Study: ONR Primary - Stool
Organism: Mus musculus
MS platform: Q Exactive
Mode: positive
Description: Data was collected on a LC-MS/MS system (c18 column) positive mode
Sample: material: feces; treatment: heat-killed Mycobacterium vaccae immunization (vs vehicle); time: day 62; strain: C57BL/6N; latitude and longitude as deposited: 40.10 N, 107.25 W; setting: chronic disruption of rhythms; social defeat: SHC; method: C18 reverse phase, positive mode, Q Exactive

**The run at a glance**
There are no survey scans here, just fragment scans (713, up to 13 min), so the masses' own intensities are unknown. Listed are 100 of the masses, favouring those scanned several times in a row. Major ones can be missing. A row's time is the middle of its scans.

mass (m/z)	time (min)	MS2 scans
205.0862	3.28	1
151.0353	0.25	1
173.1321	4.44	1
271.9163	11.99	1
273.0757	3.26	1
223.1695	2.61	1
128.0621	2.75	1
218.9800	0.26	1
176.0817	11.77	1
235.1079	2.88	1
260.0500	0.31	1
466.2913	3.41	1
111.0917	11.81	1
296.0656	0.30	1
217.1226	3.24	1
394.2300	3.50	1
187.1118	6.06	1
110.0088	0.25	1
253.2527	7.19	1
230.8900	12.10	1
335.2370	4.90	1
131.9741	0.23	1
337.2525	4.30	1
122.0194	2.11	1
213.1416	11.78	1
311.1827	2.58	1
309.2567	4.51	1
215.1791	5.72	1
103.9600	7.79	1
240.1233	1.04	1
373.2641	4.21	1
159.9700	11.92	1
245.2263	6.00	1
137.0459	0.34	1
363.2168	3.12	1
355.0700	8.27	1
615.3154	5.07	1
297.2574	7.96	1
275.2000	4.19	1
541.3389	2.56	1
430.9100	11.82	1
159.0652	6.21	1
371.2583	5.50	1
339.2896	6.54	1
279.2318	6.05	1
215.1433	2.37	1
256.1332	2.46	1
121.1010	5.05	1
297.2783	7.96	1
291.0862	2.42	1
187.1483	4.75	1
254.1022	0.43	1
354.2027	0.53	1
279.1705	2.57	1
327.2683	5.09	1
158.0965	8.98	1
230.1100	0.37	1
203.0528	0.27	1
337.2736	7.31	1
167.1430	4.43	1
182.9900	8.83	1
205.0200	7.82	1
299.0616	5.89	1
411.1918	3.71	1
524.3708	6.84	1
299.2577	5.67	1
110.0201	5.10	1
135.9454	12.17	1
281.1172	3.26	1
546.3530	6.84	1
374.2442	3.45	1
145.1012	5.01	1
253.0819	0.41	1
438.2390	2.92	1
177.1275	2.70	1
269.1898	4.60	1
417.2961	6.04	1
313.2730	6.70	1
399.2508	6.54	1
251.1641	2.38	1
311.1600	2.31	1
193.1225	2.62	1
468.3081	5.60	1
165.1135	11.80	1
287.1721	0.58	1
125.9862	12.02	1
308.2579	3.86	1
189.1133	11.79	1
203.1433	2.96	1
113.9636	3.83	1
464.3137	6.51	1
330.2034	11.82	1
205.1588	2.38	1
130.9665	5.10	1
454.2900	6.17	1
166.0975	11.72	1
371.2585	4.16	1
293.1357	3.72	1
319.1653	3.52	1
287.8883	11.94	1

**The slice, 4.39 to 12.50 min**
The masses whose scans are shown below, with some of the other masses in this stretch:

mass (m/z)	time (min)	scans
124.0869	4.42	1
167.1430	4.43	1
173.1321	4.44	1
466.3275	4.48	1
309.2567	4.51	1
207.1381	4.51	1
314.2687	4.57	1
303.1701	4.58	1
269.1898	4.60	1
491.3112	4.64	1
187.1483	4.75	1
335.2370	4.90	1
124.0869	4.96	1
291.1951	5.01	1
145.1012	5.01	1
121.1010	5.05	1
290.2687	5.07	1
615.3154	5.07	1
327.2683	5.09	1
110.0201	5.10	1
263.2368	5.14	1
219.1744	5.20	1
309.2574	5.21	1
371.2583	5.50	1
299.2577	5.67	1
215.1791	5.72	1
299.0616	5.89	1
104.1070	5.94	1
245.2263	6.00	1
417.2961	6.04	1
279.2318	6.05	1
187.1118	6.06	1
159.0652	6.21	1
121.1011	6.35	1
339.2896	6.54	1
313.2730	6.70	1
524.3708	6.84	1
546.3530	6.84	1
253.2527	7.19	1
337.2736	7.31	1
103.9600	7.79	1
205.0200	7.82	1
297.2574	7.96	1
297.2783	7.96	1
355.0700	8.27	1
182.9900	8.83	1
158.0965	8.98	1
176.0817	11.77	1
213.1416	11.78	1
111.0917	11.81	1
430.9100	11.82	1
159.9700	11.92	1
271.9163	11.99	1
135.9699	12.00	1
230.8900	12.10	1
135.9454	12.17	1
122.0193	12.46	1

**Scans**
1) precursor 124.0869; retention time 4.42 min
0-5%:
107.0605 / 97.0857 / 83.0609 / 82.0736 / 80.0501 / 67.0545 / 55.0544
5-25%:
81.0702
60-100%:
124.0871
Composition C6H10N3+; not identified further.

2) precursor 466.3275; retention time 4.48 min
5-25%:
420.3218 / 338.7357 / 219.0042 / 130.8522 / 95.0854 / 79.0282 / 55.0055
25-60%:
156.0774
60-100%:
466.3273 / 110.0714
C25H44N3O5+; most likely C25H43N3O5 as [M+H]+. No structure assigned. Likely class: Carboxylic acids and derivatives.
Candidates for C25H43N3O5 [M+H]+, with the chance of each: O=C(O)CCCCCCCCCCCCCCCCCC(=O)NC(Cc1cnc[nH]1)C(=O)O (in silico) 20%; something else 80%
Peaks: 79.0282 C4H3N2+; 95.0854 C7H11+; 110.0714 C5H8N3+; 156.0774 C6H10N3O2+; 420.3218 C24H42N3O3+; 466.3273 C25H44N3O5+ precursor

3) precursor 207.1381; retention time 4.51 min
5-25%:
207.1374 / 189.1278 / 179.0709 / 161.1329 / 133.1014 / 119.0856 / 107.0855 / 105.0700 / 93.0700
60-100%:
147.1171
Composition C13H19O2+; not identified further.
Peaks: 93.0700 C7H9+; 105.0700 C8H9+; 107.0855 C8H11+; 119.0856 C9H11+; 133.1014 C10H13+; 147.1171 C11H15+; 161.1329 C12H17+; 189.1278 C13H17O+; 207.1374 C13H19O2+ precursor

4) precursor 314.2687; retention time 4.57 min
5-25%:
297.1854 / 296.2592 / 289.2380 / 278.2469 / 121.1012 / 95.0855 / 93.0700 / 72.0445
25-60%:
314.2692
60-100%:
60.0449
Composition C18H36NO3+; not identified further.
Peaks: 60.0449 C2H6NO+; 72.0445 C3H6NO+; 93.0700 C7H9+; 95.0855 C7H11+; 121.1012 C9H13+; 296.2592 C18H34NO2+; 314.2692 C18H36NO3+ precursor

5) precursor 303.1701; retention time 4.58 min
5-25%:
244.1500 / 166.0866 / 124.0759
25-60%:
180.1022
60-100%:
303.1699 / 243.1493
C17H23N2O3+; most likely C17H22N2O3 as [M+H]+. No structure assigned. Likely class: Tetrapyrroles and derivatives.
Candidates for C17H22N2O3 [M+H]+, with the chance of each: CCC1=C(C)C(=O)NC1=Cc1[nH]c(C)c(CCC(=O)O)c1C 17%; CCC1=C(C)C(=O)NC1=Cc1[nH]c(C)c(CC(=O)OC)c1C 4%; C=CC1=C(C)C(Cc2[nH]cc(CCC(=O)OC)c2C)NC1=O 4%; something else 75%
Peaks: 124.0759 C7H10NO+; 166.0866 C9H12NO2+; 180.1022 C10H14NO2+; 243.1493 C15H19N2O+; 303.1699 C17H23N2O3+ precursor

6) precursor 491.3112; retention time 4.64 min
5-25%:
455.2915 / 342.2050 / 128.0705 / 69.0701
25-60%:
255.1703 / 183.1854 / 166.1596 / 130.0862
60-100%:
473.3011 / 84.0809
Tentative composition C27H43N2O6+.
Peaks: 69.0701 C5H9+; 84.0809 C5H10N+; 128.0705 C6H10NO2+; 130.0862 C6H12NO2+; 166.1596 C11H20N+; 183.1854 C11H23N2+; 255.1703 C13H23N2O3+; 455.2915 C27H39N2O4+; 473.3011 C27H41N2O5+

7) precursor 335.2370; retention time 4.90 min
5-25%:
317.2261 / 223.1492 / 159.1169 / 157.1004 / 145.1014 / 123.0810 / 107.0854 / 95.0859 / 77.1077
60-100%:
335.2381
Composition C24H31O+; not identified further.
Peaks: 95.0859 C7H11+; 107.0854 C8H11+; 123.0810 C8H11O+; 145.1014 C11H13+; 157.1004 C12H13+; 159.1169 C12H15+; 223.1492 C17H19+; 317.2261 C24H29+; 335.2381 C24H31O+ precursor

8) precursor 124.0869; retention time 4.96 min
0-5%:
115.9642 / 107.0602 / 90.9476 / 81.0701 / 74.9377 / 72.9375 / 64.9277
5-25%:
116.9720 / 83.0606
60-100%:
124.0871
Composition C6H10N3+; not identified further.

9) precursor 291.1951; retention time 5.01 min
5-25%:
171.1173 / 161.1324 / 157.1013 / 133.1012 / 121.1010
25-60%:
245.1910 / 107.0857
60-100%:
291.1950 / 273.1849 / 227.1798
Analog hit: Haageanolide | C=C1C(=O)OC2C=C(C)CCC=C(C)C(O)CC12 | [M+H]+ | delta +42.0470 | +C3H6. Ion C18H27O3+, neutral C18H26O3. The formula is firmer than the structure.
Peaks: 107.0857 C8H11+; 121.1010 C9H13+; 133.1012 C10H13+; 157.1013 C12H13+; 161.1324 C12H17+; 227.1798 C17H23+; 245.1910 C17H25O+; 273.1849 C18H25O2+; 291.1950 C18H27O3+ precursor

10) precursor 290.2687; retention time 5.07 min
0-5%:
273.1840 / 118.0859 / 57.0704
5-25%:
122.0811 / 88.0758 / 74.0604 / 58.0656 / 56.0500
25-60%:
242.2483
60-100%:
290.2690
Composition C16H36NO3+; not identified further. Likely class: Organonitrogen compounds.
Peaks: 56.0500 C3H6N+; 57.0704 C4H9+; 58.0656 C3H8N+; 74.0604 C3H8NO+; 88.0758 C4H10NO+; 118.0859 C5H12NO2+; 122.0811 C4H12NO3+; 242.2483 C15H32NO+; 290.2690 C16H36NO3+ precursor

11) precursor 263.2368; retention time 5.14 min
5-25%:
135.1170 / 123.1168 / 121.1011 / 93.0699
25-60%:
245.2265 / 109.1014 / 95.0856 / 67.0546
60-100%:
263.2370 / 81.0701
Composition C18H31O+; not identified further. Likely class: Fatty Acyls.
Peaks: 67.0546 C5H7+; 81.0701 C6H9+; 93.0699 C7H9+; 95.0856 C7H11+; 109.1014 C8H13+; 121.1011 C9H13+; 123.1168 C9H15+; 135.1170 C10H15+; 245.2265 C18H29+; 263.2370 C18H31O+ precursor

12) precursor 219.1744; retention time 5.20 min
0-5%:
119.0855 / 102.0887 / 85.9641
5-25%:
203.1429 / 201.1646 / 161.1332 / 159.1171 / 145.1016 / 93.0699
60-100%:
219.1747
Composition C15H23O+; not identified further.
Peaks: 93.0699 C7H9+; 119.0855 C9H11+; 145.1016 C11H13+; 159.1171 C12H15+; 161.1332 C12H17+; 201.1646 C15H21+; 203.1429 C14H19O+; 219.1747 C15H23O+ precursor

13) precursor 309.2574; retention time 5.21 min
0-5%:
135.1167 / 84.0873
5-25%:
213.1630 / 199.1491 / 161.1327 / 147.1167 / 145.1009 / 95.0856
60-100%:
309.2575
Composition C23H33+; not identified further.
Peaks: 95.0856 C7H11+; 135.1167 C10H15+; 145.1009 C11H13+; 147.1167 C11H15+; 161.1327 C12H17+; 199.1491 C15H19+; 309.2575 C23H33+ precursor

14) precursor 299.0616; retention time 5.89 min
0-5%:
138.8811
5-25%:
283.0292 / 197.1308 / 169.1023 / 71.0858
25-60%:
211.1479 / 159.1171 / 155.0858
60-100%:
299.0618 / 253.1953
Low-mass fragments fit 71.0858 C5H11+. Formula: undetermined. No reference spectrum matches.

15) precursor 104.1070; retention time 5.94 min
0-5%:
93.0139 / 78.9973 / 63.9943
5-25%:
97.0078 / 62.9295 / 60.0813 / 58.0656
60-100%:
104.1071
Composition C5H14NO+; not identified further.

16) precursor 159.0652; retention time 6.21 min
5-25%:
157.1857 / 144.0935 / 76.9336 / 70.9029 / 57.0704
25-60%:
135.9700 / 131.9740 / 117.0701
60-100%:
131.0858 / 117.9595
Likely inorganic or metal-containing ion. A better scan would help confirm this.

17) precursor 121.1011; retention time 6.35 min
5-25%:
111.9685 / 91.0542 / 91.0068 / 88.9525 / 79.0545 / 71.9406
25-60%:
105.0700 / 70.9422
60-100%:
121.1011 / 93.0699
Composition C9H13+; not identified further. A better scan would help confirm this.
Peaks: 79.0545 C6H7+; 91.0542 C7H7+; 93.0699 C7H9+; 105.0700 C8H9+; 121.1011 C9H13+ precursor

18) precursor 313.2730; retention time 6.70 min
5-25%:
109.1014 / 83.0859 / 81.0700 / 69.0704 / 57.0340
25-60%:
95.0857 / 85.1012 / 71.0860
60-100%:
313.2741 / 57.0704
Probably MG 16:0, C19H38O4, as [M+H-H2O]+.
Peaks: 57.0340 C3H5O+; 57.0704 C4H9+; 69.0704 C5H9+; 71.0860 C5H11+; 81.0700 C6H9+; 83.0859 C6H11+; 85.1012 C6H13+; 95.0857 C7H11+; 109.1014 C8H13+; 313.2741 C19H37O3+ precursor

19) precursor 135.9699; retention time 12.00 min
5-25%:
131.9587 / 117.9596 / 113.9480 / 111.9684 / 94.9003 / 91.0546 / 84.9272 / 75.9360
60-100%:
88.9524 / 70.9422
Likely inorganic or metal-containing ion.

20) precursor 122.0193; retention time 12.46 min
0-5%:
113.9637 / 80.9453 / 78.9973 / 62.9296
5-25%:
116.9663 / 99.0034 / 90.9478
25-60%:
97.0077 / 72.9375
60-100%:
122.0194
Likely inorganic or metal-containing ion. A better scan would help confirm this.

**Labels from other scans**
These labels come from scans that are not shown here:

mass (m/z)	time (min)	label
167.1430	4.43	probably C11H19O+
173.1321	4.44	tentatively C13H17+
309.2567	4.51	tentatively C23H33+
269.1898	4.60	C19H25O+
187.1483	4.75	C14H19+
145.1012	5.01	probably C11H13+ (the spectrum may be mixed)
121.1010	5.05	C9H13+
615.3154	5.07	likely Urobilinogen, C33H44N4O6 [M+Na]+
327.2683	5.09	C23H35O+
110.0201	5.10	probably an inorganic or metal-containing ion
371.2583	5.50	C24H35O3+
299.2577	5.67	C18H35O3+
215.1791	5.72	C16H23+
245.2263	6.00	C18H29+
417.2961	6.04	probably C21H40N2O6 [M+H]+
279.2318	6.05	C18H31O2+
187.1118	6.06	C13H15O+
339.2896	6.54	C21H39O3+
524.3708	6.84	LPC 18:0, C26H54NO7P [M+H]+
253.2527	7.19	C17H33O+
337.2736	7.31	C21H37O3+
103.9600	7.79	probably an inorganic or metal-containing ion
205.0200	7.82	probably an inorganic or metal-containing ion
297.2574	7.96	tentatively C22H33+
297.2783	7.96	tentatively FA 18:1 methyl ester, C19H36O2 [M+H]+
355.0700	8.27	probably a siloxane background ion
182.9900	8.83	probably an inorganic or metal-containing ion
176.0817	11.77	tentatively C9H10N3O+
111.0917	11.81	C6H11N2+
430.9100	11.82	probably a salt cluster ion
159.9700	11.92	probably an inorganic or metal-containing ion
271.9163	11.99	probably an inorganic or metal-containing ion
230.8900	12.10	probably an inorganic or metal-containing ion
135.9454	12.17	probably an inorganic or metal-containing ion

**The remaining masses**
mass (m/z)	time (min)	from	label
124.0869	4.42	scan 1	probably C6H10N3+
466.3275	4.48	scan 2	probably C25H43N3O5 [M+H]+
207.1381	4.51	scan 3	C13H19O2+
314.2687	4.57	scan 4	C18H36NO3+
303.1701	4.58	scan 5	probably C17H22N2O3 [M+H]+
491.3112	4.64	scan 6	tentatively C27H43N2O6+
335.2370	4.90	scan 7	C24H31O+
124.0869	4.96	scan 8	probably C6H10N3+
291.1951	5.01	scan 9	probably C18H26O3 [M+H]+
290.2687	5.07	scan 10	C16H36NO3+
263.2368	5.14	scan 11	C18H31O+
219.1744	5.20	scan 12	C15H23O+
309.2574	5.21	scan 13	C23H33+
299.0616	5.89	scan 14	no label
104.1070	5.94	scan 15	probably C5H14NO+
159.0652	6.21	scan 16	probably an inorganic or metal-containing ion
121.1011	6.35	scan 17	probably C9H13+
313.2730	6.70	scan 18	likely MG 16:0, C19H38O4 [M+H-H2O]+
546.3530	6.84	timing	probably [M+Na]+ of the molecule that gives 524.3708 (LPC 18:0)
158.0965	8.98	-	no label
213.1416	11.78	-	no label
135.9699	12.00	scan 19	probably an inorganic or metal-containing ion
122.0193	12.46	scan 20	probably an inorganic or metal-containing ion

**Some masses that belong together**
- At 6.84 min, 2 masses probably come from one molecule, LPC 18:0 (C26H54NO7P): 524.3708 [M+H]+ and 546.3530 [M+Na]+.